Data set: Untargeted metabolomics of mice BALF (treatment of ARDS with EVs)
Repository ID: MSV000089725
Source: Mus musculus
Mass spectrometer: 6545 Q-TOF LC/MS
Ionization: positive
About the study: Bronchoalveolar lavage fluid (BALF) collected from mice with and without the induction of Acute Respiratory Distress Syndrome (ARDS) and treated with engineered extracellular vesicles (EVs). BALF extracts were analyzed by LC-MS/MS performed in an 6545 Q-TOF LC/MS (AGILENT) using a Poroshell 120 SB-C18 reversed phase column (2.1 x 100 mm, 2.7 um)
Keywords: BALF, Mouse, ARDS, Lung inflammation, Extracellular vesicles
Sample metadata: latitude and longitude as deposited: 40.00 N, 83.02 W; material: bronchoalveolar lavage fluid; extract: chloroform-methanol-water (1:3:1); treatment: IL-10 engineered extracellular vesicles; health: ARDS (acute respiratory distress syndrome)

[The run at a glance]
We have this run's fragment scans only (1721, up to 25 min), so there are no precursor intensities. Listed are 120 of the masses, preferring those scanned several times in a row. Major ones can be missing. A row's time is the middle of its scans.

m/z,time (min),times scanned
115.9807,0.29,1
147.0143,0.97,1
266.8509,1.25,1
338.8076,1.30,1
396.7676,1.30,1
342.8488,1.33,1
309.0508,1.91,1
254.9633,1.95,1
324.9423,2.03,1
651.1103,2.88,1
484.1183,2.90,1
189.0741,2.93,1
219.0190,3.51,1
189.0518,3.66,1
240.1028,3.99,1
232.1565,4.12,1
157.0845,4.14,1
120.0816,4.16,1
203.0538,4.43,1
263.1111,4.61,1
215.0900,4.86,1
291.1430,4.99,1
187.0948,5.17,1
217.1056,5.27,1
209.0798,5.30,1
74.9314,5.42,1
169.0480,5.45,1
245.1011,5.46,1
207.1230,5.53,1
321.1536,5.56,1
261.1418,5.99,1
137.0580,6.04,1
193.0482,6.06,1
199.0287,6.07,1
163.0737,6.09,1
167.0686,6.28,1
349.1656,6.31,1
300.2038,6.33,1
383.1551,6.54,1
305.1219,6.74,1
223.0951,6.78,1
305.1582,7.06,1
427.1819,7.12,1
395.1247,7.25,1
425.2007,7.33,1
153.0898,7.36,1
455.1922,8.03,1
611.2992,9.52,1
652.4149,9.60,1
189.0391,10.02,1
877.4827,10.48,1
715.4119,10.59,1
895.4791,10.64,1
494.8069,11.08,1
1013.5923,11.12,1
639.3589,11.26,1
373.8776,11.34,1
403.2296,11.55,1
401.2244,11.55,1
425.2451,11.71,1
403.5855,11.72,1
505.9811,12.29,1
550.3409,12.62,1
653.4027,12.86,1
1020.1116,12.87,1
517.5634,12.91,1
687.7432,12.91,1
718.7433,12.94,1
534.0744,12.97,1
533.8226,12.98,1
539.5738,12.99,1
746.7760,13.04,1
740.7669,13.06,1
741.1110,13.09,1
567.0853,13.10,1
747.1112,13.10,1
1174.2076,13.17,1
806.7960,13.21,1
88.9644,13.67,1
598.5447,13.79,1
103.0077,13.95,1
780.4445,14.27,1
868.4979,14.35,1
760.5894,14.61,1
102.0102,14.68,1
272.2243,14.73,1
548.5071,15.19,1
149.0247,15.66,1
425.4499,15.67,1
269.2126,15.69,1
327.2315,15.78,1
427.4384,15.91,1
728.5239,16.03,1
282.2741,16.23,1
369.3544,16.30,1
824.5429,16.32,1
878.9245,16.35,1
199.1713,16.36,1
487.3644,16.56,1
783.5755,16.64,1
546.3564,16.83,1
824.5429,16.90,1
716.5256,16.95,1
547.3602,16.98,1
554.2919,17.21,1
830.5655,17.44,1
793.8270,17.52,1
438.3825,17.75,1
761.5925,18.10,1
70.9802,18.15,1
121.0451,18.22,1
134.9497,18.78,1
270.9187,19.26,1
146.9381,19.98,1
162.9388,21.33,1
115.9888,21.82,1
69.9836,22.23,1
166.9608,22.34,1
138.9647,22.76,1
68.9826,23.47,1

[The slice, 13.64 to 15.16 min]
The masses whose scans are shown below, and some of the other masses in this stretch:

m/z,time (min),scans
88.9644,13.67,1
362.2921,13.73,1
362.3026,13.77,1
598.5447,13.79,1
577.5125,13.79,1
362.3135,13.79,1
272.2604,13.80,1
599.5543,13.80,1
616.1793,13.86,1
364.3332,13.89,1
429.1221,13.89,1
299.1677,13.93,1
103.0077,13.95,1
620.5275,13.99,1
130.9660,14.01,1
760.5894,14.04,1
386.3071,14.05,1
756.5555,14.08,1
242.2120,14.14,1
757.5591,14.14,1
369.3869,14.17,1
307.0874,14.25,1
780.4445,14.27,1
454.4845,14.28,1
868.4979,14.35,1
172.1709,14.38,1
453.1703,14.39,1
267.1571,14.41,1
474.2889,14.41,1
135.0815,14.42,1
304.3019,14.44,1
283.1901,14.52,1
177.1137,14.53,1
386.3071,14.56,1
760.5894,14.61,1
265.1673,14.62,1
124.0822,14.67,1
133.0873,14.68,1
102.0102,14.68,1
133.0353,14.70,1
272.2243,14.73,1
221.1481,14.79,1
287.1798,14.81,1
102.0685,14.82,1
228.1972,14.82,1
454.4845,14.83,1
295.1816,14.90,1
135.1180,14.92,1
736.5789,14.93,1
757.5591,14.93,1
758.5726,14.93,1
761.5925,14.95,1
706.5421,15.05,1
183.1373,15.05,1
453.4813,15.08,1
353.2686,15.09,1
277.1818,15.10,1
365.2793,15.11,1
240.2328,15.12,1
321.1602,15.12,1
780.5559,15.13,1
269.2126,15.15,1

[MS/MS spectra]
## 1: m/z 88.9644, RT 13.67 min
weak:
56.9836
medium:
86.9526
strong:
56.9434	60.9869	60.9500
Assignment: Reads as inorganic or metal-containing ion. Estimated probability 0.80.

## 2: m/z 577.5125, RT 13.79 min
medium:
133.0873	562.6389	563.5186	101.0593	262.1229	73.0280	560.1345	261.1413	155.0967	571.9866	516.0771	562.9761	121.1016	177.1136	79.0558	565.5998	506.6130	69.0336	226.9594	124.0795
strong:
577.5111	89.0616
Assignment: No confident match or formula.

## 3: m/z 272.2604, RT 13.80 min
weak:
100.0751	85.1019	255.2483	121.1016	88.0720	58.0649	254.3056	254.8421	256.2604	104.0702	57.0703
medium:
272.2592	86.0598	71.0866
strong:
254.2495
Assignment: C16H34NO2+; most likely C16H33NO2 as [M+H]+. No structure assigned. Estimated probability 0.80.
Candidates for C16H33NO2 [M+H]+, with the chance of each:
- CCCCCCCCCCCCN1CCOC(O)C1 (in silico), p=11%
- not listed, p=89%
Assigned peaks:
- m/z 71.0866 C5H11+
- m/z 86.0598 C4H8NO+ loss of C12H26O
- m/z 254.2495 C16H32NO+ loss of H2O
- m/z 272.2592 C16H34NO2+ precursor

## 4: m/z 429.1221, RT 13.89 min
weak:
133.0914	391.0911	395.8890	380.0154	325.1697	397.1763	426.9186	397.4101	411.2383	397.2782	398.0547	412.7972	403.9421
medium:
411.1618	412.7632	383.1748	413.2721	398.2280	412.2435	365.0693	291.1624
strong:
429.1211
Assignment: Ion formula probably C22H21O9+. A better scan would help confirm this.

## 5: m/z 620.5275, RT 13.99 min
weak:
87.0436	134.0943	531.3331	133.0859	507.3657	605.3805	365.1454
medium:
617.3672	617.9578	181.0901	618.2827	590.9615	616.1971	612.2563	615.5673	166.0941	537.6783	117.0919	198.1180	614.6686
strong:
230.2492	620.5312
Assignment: Formula candidates: C38H70NO5+, score 0.19.

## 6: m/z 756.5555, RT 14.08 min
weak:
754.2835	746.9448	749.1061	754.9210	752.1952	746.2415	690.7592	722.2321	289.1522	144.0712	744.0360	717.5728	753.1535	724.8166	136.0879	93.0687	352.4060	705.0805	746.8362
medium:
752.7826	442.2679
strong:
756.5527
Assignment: Ion formula probably C40H80NNaO8P+.

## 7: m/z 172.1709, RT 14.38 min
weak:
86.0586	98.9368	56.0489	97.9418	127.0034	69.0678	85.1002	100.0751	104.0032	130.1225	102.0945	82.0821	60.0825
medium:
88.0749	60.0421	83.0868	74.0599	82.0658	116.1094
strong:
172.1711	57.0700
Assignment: C10H22NO+; most likely C10H21NO as [M+H]+. No structure assigned. Estimated probability 0.99.
Candidates for C10H21NO [M+H]+, with the chance of each:
- Decanamide, CCCCCCCCCC(N)=O, p=42%
- not listed, p=58%
Assigned peaks:
- m/z 56.0489 C3H6N+ loss of C7H16O
- m/z 57.0700 C4H9+ loss of C6H13NO
- m/z 74.0599 C3H8NO+ loss of C7H14
- m/z 82.0658 C5H8N+
- m/z 83.0868 C6H11+ loss of C4H11NO
- m/z 130.1225 C7H16NO+ loss of C3H6
- m/z 172.1711 C10H22NO+ precursor

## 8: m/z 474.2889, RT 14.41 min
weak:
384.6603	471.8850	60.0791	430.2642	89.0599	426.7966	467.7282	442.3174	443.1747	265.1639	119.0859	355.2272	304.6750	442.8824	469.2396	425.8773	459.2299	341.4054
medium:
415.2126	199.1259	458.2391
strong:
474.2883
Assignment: Unknown.

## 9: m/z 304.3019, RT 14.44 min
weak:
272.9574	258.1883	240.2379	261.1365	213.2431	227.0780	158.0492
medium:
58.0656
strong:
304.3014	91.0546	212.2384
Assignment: Ion formula C21H38N+; adduct and structure open. Estimated probability 1.00. Class: Benzene and substituted derivatives.
Assigned peaks:
- m/z 58.0656 C3H8N+
- m/z 91.0546 C7H7+
- m/z 212.2384 C14H30N+ loss of C7H8
- m/z 304.3014 C21H38N+ precursor

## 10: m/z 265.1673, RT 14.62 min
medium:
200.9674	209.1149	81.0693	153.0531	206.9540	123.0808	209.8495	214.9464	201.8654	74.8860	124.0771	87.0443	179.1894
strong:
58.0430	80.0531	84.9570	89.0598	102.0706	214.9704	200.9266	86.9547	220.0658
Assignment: Ion formula probably C12H25O6+. A better scan would help confirm this. Some main peaks are unassigned, so the spectrum may be mixed.

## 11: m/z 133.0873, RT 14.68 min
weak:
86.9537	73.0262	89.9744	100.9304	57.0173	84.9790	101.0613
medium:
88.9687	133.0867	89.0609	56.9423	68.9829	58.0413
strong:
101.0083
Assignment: Ion formula probably C6H13O3+. Possibly formed in the source. Some main peaks are unassigned, so the spectrum may be mixed.

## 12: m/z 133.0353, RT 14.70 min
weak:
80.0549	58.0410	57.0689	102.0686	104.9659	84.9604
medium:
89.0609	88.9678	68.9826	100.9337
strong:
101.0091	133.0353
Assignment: Probably not a sample metabolite as such: magnesium adduct ion, MgC3H9O4+. A better scan would help confirm this. Estimated probability 0.73.

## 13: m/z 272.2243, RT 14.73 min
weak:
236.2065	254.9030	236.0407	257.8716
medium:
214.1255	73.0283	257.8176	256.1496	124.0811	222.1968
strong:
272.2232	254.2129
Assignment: Ion formula C15H30NO3+; adduct and structure open. Estimated probability 0.97.
Assigned peaks:
- m/z 73.0283 C3H5O2+ loss of C12H25NO
- m/z 254.2129 C15H28NO2+ loss of H2O
- m/z 272.2232 C15H30NO3+ precursor

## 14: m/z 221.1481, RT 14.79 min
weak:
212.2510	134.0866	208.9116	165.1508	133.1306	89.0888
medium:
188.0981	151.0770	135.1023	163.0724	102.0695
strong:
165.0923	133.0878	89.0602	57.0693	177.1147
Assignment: No confident match or formula.

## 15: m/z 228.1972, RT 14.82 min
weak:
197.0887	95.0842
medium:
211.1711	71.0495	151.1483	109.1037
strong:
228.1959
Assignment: Ion formula C13H26NO2+; adduct and structure open. Estimated probability 0.97.
Assigned peaks:
- m/z 71.0495 C4H7O+ loss of C9H19NO
- m/z 151.1483 C11H19+ loss of C2H7NO2
- m/z 211.1711 C13H23O2+ loss of NH3
- m/z 228.1959 C13H26NO2+ precursor

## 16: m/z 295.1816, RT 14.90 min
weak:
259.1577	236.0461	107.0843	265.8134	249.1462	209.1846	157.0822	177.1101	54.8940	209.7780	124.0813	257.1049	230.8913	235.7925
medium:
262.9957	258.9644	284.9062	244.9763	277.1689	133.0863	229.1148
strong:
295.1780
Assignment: Unknown.

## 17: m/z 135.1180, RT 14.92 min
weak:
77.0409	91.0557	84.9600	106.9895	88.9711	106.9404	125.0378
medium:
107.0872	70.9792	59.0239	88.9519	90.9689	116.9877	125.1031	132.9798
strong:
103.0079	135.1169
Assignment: Ion formula probably C10H15+.

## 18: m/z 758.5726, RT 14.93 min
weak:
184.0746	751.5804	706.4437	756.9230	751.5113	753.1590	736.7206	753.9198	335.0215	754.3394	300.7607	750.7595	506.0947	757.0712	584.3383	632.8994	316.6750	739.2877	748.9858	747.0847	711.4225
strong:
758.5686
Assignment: Lipid: PC 34:2 (C42H80NO8P, [M+H]+). Sum composition; the individual chains are not resolved.
Assigned peaks:
- m/z 184.0746 C5H15NO4P+
- m/z 758.5686 C42H81NO8P+ precursor

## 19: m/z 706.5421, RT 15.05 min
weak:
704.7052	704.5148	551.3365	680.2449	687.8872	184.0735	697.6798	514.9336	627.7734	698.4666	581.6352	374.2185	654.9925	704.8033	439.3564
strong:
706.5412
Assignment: [M+H]+ of PC 30:0, C38H76NO8P (rule-based lipid annotation).
Assigned peaks:
- m/z 184.0735 C5H15NO4P+
- m/z 439.3564 C23H52O5P+
- m/z 706.5412 C38H77NO8P+ precursor

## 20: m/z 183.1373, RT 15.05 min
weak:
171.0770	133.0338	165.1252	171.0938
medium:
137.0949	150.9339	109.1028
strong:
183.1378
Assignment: Mass differences fit C2H6O to 137.0949.

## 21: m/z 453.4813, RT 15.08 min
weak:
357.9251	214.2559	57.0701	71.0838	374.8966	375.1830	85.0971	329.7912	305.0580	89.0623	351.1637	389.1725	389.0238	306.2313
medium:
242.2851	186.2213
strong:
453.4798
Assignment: Ion formula probably C29H61N2O+. A better scan would help confirm this.

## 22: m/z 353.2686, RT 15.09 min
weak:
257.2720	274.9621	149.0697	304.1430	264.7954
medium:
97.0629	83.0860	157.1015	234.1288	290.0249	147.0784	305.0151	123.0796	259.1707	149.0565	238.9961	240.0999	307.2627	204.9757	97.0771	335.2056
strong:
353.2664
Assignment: Ion formula probably C19H38NaO4+. Another ion of the same compound would help confirm this.

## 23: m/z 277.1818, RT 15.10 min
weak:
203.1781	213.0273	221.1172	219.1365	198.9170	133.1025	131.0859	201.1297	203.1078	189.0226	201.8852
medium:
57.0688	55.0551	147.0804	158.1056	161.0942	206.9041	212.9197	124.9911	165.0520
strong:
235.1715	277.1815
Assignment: Ion formula C17H25O3+; adduct and structure open.

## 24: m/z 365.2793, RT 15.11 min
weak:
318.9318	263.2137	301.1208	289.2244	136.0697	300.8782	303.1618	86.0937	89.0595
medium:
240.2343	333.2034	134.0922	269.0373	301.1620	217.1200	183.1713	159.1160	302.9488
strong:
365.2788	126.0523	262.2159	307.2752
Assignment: [M+Na]+ of C19H38N2O3; a weak lead is Lauramidopropyl betaine, CCCCCCCCCCCC(=O)NCCC[N+](C)(C)CC(=O)[O-] or something close to it. A better scan would help confirm this. Estimated probability 0.52.
Assigned peaks:
- m/z 126.0523 C4H9NNaO2+
- m/z 240.2343 C15H30NO+ loss of C4H8NNaO2
- m/z 262.2159 C15H29NNaO+ loss of C4H9NO2
- m/z 263.2137 C16H27N2O+
- m/z 307.2752 C19H35N2O+
- m/z 365.2788 C19H38N2NaO3+ precursor

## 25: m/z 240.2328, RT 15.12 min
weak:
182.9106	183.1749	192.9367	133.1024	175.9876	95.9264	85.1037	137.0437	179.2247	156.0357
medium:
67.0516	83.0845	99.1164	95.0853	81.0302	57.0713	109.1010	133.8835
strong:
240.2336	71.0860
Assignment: Ion formula C15H30NO+; adduct and structure open. A better scan would help confirm this. Estimated probability 0.96.
Assigned peaks:
- m/z 71.0860 C5H11+ loss of C10H19NO
- m/z 95.0853 C7H11+ loss of C8H19NO
- m/z 99.1164 C7H15+ loss of C8H15NO
- m/z 109.1010 C8H13+ loss of C7H17NO
- m/z 183.1749 C12H23O+ loss of C3H7N
- m/z 240.2336 C15H30NO+ precursor

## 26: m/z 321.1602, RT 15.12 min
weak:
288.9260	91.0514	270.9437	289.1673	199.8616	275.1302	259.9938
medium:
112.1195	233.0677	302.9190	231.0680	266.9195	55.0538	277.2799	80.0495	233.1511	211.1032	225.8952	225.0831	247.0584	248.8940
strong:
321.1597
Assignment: No confident match or formula.

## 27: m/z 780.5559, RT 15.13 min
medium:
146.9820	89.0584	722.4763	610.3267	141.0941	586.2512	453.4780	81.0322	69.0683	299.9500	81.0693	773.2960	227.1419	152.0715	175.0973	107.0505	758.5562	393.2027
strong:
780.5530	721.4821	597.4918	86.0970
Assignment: Probably PC 34:2, C42H80NO8P, as [M+Na]+. Estimated probability 0.89.
Assigned peaks:
- m/z 81.0322 C3H6NaO+
- m/z 86.0970 C5H12N+
- m/z 107.0505 C7H7O+
- m/z 146.9820 C2H5NaO4P+
- m/z 152.0715 C8H10NO2+
- m/z 175.0973 C8H15O4+
- m/z 393.2027 C16H35NaO7P+
- m/z 597.4918 C39H65O4+
- m/z 721.4821 C39H71NaO8P+ loss of C3H9N
- m/z 722.4763 C38H70NNaO8P+ loss of C4H10
- m/z 780.5530 C42H80NNaO8P+ precursor

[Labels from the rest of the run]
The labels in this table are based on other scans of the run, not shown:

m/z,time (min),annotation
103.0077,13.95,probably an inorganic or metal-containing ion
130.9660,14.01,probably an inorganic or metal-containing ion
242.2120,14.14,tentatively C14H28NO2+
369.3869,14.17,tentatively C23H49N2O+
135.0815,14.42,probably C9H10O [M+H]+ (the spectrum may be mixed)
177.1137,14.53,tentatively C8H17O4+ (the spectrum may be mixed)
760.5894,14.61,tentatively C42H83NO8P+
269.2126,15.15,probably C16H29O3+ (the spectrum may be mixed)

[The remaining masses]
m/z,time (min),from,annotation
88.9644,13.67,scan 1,probably an inorganic or metal-containing ion
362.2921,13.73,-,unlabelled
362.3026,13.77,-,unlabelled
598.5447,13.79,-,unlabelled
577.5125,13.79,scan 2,unlabelled
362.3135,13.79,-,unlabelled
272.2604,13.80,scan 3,probably C16H33NO2 [M+H]+
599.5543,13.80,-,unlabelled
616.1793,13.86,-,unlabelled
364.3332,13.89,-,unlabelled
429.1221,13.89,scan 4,tentatively C22H21O9+
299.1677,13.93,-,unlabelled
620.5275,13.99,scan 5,unlabelled
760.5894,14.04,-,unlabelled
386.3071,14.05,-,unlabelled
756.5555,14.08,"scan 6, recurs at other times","tentatively C40H80NNaO8P+ (perhaps background, or a peak's tail)"
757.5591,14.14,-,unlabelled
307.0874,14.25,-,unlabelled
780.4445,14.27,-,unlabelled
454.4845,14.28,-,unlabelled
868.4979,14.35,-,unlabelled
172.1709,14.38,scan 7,probably C10H21NO [M+H]+
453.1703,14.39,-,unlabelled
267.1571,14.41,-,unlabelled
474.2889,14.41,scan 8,unlabelled
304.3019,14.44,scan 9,C21H38N+
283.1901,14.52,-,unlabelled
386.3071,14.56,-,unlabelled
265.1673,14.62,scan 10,tentatively C12H25O6+ (the spectrum may be mixed)
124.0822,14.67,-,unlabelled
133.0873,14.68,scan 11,tentatively C6H13O3+ (the spectrum may be mixed)
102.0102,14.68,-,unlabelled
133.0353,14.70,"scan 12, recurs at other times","probably a magnesium adduct ion (perhaps background, or a peak's tail)"
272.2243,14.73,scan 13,C15H30NO3+
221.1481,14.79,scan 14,unlabelled
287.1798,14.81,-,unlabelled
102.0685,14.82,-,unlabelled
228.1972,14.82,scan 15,C13H26NO2+
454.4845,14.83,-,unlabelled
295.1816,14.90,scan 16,unlabelled
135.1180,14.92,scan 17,tentatively C10H15+
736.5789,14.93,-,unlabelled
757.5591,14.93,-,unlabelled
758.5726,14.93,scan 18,"PC 34:2, C42H80NO8P [M+H]+"
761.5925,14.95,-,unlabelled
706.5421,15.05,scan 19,"PC 30:0, C38H76NO8P [M+H]+"
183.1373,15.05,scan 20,unlabelled
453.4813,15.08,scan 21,tentatively C29H61N2O+
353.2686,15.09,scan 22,tentatively C19H38NaO4+
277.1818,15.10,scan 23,probably C17H25O3+
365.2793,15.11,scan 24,"tentatively Lauramidopropyl betaine or an isomer, C19H38N2O3 [M+Na]+, usually a lab contaminant"
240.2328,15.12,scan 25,probably C15H30NO+
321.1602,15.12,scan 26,unlabelled
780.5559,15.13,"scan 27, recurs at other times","likely PC 34:2, C42H80NO8P [M+Na]+ (perhaps background, or a peak's tail)"